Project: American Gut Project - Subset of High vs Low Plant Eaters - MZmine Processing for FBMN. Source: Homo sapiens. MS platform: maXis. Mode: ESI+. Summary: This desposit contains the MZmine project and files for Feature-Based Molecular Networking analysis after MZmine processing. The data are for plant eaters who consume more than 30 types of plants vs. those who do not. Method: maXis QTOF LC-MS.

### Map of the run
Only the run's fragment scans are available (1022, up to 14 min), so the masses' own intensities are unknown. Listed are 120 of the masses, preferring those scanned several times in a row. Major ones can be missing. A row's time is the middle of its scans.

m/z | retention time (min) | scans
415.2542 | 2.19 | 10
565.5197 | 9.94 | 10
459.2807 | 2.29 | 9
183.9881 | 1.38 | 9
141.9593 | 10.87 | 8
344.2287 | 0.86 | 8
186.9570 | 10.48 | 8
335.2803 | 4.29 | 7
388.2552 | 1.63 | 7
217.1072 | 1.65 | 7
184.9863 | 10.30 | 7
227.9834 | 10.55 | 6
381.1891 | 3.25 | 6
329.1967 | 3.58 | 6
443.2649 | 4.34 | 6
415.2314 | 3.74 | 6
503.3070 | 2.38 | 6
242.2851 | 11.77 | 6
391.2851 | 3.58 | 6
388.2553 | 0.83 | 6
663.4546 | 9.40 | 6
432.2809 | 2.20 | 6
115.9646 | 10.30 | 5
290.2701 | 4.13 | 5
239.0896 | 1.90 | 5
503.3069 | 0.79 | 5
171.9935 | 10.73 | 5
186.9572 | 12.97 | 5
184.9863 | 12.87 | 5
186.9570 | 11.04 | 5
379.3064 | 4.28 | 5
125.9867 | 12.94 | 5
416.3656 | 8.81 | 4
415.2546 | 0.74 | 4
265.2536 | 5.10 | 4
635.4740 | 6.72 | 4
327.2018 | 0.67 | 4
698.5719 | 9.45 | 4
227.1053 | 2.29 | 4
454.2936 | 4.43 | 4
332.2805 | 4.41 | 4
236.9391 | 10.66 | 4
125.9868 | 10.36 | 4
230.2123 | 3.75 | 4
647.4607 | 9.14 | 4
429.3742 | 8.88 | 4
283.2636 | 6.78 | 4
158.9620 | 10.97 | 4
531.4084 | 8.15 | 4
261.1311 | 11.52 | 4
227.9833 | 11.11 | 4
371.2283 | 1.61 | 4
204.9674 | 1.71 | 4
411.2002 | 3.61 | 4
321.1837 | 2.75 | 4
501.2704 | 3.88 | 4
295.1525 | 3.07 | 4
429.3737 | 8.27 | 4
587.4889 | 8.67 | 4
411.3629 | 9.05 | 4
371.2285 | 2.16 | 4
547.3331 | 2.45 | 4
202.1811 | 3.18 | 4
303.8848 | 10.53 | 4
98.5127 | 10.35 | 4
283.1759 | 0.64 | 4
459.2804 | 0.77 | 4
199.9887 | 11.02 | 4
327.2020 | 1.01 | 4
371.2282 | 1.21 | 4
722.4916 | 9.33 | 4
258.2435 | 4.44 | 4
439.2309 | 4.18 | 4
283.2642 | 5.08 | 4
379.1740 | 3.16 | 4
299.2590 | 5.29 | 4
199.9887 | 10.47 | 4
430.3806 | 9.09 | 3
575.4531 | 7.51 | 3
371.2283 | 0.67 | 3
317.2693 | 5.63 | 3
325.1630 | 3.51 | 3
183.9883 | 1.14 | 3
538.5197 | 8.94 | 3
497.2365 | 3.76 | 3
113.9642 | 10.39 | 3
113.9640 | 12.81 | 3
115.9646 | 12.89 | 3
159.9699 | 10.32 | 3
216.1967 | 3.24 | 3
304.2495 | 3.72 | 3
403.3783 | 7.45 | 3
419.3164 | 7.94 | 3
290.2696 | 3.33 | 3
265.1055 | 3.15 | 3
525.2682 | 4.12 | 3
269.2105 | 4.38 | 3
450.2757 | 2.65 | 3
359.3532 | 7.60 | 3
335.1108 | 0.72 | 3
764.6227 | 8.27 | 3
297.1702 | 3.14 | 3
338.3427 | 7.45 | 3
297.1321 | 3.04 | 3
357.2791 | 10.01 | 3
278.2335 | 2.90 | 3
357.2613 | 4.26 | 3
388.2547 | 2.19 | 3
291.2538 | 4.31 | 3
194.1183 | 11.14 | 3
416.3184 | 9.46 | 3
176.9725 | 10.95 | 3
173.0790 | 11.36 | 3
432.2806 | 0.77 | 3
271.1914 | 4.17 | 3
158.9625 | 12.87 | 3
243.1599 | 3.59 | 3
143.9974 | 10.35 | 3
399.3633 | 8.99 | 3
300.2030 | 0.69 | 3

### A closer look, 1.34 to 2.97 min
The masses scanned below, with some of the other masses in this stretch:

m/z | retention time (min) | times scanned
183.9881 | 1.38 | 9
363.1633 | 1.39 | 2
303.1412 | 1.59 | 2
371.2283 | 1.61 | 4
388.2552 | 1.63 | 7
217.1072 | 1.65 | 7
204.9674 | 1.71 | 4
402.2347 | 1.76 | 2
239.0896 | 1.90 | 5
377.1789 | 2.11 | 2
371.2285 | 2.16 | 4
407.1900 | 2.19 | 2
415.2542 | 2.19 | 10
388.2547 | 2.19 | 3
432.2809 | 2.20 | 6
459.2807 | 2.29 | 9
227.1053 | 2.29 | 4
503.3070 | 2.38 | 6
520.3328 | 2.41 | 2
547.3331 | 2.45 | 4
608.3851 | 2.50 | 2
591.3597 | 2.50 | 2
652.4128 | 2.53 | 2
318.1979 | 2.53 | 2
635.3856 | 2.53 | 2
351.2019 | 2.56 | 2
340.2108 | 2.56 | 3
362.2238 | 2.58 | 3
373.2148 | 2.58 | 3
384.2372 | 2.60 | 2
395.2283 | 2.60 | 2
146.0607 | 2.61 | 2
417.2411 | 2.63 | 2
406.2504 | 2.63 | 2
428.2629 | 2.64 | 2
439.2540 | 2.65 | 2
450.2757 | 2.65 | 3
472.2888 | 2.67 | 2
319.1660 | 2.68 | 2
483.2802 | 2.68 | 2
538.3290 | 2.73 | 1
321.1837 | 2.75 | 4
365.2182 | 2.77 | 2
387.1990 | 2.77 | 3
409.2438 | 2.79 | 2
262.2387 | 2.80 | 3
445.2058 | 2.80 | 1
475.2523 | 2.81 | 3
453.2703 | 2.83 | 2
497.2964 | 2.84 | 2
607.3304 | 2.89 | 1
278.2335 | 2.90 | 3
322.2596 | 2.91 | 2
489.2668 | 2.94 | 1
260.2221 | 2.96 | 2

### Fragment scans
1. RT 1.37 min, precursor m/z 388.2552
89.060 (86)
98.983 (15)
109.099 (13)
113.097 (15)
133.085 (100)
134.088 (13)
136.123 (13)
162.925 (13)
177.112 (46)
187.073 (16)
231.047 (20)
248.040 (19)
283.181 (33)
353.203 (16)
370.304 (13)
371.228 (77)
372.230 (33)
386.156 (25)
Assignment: Assigned ions: 371.228 C16H35O9+, 89.060 C4H9O2+. Tentative composition C16H38NO9+.

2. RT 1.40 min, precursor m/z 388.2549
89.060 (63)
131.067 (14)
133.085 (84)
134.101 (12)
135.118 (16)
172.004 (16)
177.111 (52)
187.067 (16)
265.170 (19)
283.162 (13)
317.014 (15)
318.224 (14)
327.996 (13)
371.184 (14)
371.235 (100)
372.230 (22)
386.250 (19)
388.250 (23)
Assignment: Fragment formulas: 135.118 C10H15+, 89.060 C4H9O2+. Tentative composition C16H38NO9+.

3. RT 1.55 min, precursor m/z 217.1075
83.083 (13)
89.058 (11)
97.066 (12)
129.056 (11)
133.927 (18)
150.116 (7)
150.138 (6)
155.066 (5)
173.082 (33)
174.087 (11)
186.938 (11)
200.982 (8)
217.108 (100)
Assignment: By mass alone: 129.056 C6H9O3+, 97.066 C6H9O+.

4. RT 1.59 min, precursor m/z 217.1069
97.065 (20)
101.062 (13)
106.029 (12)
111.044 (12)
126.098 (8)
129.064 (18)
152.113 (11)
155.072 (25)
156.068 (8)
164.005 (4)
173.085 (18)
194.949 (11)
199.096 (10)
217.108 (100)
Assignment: Tentative composition C10H17O5+. This spectrum alone may not be enough to confirm it.

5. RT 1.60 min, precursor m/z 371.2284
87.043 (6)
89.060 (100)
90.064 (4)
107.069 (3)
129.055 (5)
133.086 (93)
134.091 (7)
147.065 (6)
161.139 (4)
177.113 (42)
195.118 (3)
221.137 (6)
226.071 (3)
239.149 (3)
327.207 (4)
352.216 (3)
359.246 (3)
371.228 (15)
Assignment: [M+H]+ of C16H34O9, probably Octaethylene glycol, OCCOCCOCCOCCOCCOCCOCCOCCO.
Chance of each structure for C16H34O9 [M+H]+: Octaethylene glycol, OCCOCCOCCOCCOCCOCCOCCOCCO, p=0.89; other, p=0.11

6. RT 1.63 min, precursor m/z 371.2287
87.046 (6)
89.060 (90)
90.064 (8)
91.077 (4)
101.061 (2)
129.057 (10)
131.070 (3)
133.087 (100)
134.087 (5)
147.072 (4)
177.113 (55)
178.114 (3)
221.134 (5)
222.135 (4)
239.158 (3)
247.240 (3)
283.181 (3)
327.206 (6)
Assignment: Tentative composition C16H35O9+. A better scan would help confirm this.

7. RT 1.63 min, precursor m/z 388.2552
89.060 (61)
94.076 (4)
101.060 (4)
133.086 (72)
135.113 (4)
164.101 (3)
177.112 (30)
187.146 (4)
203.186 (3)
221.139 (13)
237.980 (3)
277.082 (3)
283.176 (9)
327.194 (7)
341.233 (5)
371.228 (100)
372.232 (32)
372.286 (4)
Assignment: Elutes with scan 5, and the two masses fit one molecule, C16H34O9, as [M+H]+ there and [M+NH4]+ here. [M+NH4]+ of C16H34O9, probably Octaethylene glycol, OCCOCCOCCOCCOCCOCCOCCOCCO.
Chance of each structure for C16H34O9 [M+NH4]+: Octaethylene glycol, OCCOCCOCCOCCOCCOCCOCCOCCO, p=0.88; other, p=0.12

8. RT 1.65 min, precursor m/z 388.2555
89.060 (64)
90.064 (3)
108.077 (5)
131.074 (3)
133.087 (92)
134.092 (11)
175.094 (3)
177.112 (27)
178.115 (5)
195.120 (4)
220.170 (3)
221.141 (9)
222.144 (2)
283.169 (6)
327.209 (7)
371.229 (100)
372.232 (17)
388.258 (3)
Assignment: Elutes with scan 5, and together they fit one molecule, C16H34O9, as [M+H]+ there and [M+NH4]+ here. [M+NH4]+ of C16H34O9, probably Octaethylene glycol, OCCOCCOCCOCCOCCOCCOCCOCCO. A better scan would help confirm this.
Chance of each structure for C16H34O9 [M+NH4]+: Octaethylene glycol, OCCOCCOCCOCCOCCOCCOCCOCCO, p=0.76; other, p=0.24

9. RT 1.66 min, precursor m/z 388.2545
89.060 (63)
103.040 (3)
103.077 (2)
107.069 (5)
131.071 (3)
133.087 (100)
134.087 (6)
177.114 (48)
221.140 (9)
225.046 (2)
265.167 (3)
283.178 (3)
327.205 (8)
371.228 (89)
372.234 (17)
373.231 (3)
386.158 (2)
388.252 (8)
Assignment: Comes out with scan 5, and the two masses fit one molecule, C16H34O9, as [M+H]+ there and [M+NH4]+ here. Fragments: 371.228 C16H35O9+, 177.114 C8H17O4+, 133.087 C6H13O3+, 89.060 C4H9O2+. [M+NH4]+ of C16H34O9, probably Octaethylene glycol, OCCOCCOCCOCCOCCOCCOCCOCCO.
Chance of each structure for C16H34O9 [M+NH4]+: Octaethylene glycol, OCCOCCOCCOCCOCCOCCOCCOCCO, p=0.89; other, p=0.11

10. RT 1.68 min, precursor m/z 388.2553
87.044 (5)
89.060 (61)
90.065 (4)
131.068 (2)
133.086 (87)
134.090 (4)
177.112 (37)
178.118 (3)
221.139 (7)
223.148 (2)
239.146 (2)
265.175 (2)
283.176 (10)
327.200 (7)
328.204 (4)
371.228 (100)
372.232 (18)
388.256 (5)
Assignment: Elutes with scan 5, and together they fit one molecule, C16H34O9, as [M+H]+ there and [M+NH4]+ here. [M+NH4]+ of C16H34O9, probably Octaethylene glycol, OCCOCCOCCOCCOCCOCCOCCOCCO.
Chance of each structure for C16H34O9 [M+NH4]+: Octaethylene glycol, OCCOCCOCCOCCOCCOCCOCCOCCO, p=0.90; other, p=0.10

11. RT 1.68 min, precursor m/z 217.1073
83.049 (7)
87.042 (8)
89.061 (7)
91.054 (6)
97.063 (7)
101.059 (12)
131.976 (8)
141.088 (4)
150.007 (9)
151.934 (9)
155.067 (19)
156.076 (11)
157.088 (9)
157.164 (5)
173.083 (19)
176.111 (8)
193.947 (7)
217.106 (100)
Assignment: Tentative composition C9H14N4NaO+. This spectrum alone may not be enough to confirm it.

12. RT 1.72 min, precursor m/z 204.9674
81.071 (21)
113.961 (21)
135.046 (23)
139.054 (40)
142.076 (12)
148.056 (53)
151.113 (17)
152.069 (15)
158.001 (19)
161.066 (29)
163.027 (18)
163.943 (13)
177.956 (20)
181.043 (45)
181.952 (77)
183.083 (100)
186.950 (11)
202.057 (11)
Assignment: Neutral losses: HCN to 177.956.

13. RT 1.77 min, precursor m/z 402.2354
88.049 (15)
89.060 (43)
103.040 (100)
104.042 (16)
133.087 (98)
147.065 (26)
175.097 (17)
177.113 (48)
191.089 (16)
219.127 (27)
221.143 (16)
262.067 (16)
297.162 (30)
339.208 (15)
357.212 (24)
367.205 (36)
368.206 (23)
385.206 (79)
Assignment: Fragment formulas: 297.162 C18H21N2O2+, 175.097 C8H15O4+, 147.065 C6H11O4+, 103.040 C4H7O3+. Tentative composition C20H33N3NaO4+.

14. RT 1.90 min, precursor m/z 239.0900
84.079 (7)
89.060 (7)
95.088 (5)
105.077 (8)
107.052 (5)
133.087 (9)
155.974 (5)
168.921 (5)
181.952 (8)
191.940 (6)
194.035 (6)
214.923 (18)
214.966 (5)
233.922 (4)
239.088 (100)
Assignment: By mass alone: 133.087 C6H13O3+, 89.060 C4H9O2+. Often a marker: 133.087 (polyethylene glycol unit), 89.060 (polyethylene glycol unit); isomers are possible.

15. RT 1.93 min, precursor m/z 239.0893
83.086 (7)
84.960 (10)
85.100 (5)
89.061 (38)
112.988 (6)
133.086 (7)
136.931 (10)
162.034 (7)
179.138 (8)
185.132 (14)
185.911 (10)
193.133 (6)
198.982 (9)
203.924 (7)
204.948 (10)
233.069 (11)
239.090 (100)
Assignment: By mass alone: 89.061 C4H9O2+, 83.086 C6H11+. Often a marker: 89.061 (polyethylene glycol unit); isomers are possible.

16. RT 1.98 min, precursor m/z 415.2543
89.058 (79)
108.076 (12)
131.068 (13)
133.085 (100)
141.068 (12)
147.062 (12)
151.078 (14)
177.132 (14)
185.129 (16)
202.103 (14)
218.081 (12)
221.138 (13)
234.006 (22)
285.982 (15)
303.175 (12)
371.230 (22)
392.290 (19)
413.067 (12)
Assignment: [M+H]+ of C18H38O10, probably Nonaethylene glycol, OCCOCCOCCOCCOCCOCCOCCOCCOCCO. Much of the strong signal is not assigned to this ion.

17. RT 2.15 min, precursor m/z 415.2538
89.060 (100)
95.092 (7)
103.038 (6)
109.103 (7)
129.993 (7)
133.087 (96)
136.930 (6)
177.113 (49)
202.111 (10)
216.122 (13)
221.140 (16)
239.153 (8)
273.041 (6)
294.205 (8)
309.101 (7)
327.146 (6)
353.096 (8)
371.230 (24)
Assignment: [M+H]+ of C18H38O10, probably Nonaethylene glycol, OCCOCCOCCOCCOCCOCCOCCOCCOCCO. Class: Organooxygen compounds.
Chance of each structure for C18H38O10 [M+H]+: Nonaethylene glycol, OCCOCCOCCOCCOCCOCCOCCOCCOCCO, p=0.78; other, p=0.22

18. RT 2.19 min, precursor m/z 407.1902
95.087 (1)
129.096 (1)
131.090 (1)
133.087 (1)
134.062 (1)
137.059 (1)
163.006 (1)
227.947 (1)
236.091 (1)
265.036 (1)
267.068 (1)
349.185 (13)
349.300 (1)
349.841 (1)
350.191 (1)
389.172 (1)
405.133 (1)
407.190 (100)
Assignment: Tentative composition C16H32NaO10+. A better scan would help confirm this.

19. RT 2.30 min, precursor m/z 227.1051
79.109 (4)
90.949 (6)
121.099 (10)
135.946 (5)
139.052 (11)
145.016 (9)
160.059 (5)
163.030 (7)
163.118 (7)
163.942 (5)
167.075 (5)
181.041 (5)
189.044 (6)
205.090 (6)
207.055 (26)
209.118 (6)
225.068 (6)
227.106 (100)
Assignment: No annotation.

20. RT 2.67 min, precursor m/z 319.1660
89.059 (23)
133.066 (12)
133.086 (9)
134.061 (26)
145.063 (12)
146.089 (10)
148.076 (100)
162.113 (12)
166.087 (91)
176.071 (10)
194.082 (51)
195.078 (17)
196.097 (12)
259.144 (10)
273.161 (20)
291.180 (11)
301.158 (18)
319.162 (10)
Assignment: Neutral losses: H2O to 301.158, CH2O2 to 273.161. Peaks explained: 166.087 C9H12NO2+, 148.076 C9H10NO+. Likely formula C17H22N2O4 ([M+H]+, ion C17H23N2O4+).
Chance of each structure for C17H22N2O4 [M+H]+: CCc1c(Cc2[nH]c(C(=O)O)c(C)c2CC)[nH]c(C(=O)O)c1C, p=0.21; other, p=0.79

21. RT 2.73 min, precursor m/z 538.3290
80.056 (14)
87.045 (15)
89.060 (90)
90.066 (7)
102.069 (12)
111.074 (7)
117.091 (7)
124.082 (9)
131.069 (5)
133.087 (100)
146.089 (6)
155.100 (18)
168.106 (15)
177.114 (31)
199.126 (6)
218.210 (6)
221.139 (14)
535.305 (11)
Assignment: By mass alone: 133.087 C6H13O3+, 89.060 C4H9O2+, 87.045 C4H7O2+. Often a marker: 133.087 (polyethylene glycol unit), 89.060 (polyethylene glycol unit); isomers are possible.

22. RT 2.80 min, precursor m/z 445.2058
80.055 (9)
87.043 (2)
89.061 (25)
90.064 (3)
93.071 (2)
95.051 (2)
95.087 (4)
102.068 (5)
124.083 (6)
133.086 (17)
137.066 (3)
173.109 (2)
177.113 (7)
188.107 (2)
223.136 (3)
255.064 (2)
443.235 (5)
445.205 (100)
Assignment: By mass alone: 95.087 C7H11+, 93.071 C7H9+, 89.061 C4H9O2+. Often a marker: 89.061 (polyethylene glycol unit); isomers are possible.

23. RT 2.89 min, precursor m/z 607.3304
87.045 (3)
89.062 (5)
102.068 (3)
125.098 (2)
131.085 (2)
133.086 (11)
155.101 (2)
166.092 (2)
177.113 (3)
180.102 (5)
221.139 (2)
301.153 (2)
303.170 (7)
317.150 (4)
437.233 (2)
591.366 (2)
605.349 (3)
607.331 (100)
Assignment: The ion is C27H52NaO13+. Another ion of the same compound would help confirm this.

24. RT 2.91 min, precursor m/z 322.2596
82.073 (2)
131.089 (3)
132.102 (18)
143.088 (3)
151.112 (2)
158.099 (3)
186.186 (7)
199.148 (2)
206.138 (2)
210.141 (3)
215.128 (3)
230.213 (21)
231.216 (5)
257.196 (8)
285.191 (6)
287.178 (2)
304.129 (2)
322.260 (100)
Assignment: No annotation.

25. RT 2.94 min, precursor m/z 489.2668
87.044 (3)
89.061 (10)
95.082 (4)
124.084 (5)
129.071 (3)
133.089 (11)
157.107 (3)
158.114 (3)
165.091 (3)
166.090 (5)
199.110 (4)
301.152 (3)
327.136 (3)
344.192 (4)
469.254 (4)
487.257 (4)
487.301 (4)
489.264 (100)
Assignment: By mass alone: 129.071 C10H9+, 89.061 C4H9O2+, 87.044 C4H7O2+. Often a marker: 89.061 (polyethylene glycol unit); isomers are possible.

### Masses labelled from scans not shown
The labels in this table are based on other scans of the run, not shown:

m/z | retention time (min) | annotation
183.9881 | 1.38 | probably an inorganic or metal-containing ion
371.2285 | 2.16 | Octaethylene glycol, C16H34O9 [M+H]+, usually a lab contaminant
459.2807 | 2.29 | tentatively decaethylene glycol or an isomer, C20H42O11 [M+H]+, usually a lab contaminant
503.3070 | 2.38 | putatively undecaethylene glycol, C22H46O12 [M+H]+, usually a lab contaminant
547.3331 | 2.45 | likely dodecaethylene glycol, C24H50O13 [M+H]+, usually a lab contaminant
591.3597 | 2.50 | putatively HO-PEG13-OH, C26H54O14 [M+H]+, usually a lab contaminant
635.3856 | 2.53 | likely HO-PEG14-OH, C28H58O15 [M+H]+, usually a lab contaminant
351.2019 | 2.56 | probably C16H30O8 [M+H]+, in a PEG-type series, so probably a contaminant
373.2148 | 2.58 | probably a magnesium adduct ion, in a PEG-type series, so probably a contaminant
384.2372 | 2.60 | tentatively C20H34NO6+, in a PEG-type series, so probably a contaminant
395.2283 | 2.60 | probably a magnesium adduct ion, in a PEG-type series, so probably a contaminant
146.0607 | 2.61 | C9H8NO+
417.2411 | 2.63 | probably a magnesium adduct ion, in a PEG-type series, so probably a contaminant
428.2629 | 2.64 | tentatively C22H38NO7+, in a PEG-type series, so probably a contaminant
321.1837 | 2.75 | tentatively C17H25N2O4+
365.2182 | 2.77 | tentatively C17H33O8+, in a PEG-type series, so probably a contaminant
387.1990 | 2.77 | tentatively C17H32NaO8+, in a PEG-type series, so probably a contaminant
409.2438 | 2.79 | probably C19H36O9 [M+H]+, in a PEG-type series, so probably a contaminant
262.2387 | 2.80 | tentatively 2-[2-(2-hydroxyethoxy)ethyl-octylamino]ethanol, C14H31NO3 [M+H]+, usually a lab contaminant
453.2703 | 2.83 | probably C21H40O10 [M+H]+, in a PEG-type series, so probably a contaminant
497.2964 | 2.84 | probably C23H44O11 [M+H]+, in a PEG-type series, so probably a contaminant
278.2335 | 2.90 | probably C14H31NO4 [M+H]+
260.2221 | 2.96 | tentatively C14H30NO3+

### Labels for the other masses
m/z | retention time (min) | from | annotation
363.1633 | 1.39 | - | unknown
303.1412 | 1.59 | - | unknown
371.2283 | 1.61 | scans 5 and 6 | likely Octaethylene glycol, C16H34O9 [M+H]+, usually a lab contaminant
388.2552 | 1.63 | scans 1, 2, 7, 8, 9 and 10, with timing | probably [M+NH4]+ of the molecule that gives 371.2283 (likely Octaethylene glycol), usually a lab contaminant
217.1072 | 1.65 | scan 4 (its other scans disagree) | tentatively C10H17O5+
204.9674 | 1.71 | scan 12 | unknown
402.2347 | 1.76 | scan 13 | tentatively C20H33N3NaO4+
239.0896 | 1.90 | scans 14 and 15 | unknown
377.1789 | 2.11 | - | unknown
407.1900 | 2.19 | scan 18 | tentatively C16H32NaO10+
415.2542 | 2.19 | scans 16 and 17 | likely Nonaethylene glycol, C18H38O10 [M+H]+ (the spectrum may be mixed), usually a lab contaminant
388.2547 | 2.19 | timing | probably [M+NH4]+ of the molecule that gives 371.2285 (Octaethylene glycol), usually a lab contaminant
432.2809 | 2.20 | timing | probably [M+NH4]+ of the molecule that gives 415.2542 (likely Nonaethylene glycol), usually a lab contaminant
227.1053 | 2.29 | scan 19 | unknown
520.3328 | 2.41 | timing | probably [M+NH4]+ of the molecule that gives 503.3070 (putatively undecaethylene glycol), usually a lab contaminant
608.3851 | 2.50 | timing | probably [M+NH4]+ of the molecule that gives 591.3597 (putatively HO-PEG13-OH), usually a lab contaminant
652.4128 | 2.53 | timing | probably [M+NH4]+ of the molecule that gives 635.3856 (likely HO-PEG14-OH), usually a lab contaminant
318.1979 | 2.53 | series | probably a PEG-type polymer or detergent, one of a series 44.026 Da apart in neutral mass
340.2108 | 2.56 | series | probably a PEG-type polymer or detergent, one of a series 44.026 Da apart in neutral mass
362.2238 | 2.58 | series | probably a PEG-type polymer or detergent, one of a series 44.026 Da apart in neutral mass
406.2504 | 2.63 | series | probably a PEG-type polymer or detergent, one of a series 44.026 Da apart in neutral mass
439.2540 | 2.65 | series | probably a PEG-type polymer or detergent, one of a series 44.026 Da apart in neutral mass
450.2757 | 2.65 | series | probably a PEG-type polymer or detergent, one of a series 44.026 Da apart in neutral mass
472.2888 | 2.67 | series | probably a PEG-type polymer or detergent, one of a series 44.026 Da apart in neutral mass
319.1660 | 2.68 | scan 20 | probably C17H22N2O4 [M+H]+
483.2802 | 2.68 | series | probably a PEG-type polymer or detergent, one of a series 44.026 Da apart in neutral mass
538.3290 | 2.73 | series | probably a PEG-type polymer or detergent, one of a series 44.026 Da apart in neutral mass
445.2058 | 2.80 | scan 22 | unknown
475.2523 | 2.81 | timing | probably [M+Na]+ of the molecule that gives 453.2703 (C21H40O10), in a PEG-type series, so probably a contaminant
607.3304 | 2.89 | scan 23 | probably C27H52NaO13+
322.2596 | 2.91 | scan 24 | unknown
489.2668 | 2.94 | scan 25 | unknown

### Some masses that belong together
- At 1.61 min, 2 masses probably come from one molecule, likely Octaethylene glycol (C16H34O9), usually a lab contaminant: 371.2283 [M+H]+ and 388.2552 [M+NH4]+.
- At 2.16 min, 2 masses probably come from one molecule, Octaethylene glycol (C16H34O9), usually a lab contaminant: 371.2285 [M+H]+ and 388.2547 [M+NH4]+.
- At 2.19 min, 2 masses probably come from one molecule, likely Nonaethylene glycol (C18H38O10), usually a lab contaminant: 415.2542 [M+H]+ and 432.2809 [M+NH4]+.
- At 2.38 min, 2 masses probably come from one molecule, putatively undecaethylene glycol (C22H46O12), usually a lab contaminant: 503.3070 [M+H]+ and 520.3328 [M+NH4]+.
- At 2.50 min, 2 masses probably come from one molecule, putatively HO-PEG13-OH (C26H54O14), usually a lab contaminant: 591.3597 [M+H]+ and 608.3851 [M+NH4]+.
- At 2.53 min, 2 masses probably come from one molecule, likely HO-PEG14-OH (C28H58O15), usually a lab contaminant: 635.3856 [M+H]+ and 652.4128 [M+NH4]+.
- At 2.83 min, 2 masses probably come from one molecule, C21H40O10, in a PEG-type series, so probably a contaminant: 453.2703 [M+H]+ and 475.2523 [M+Na]+.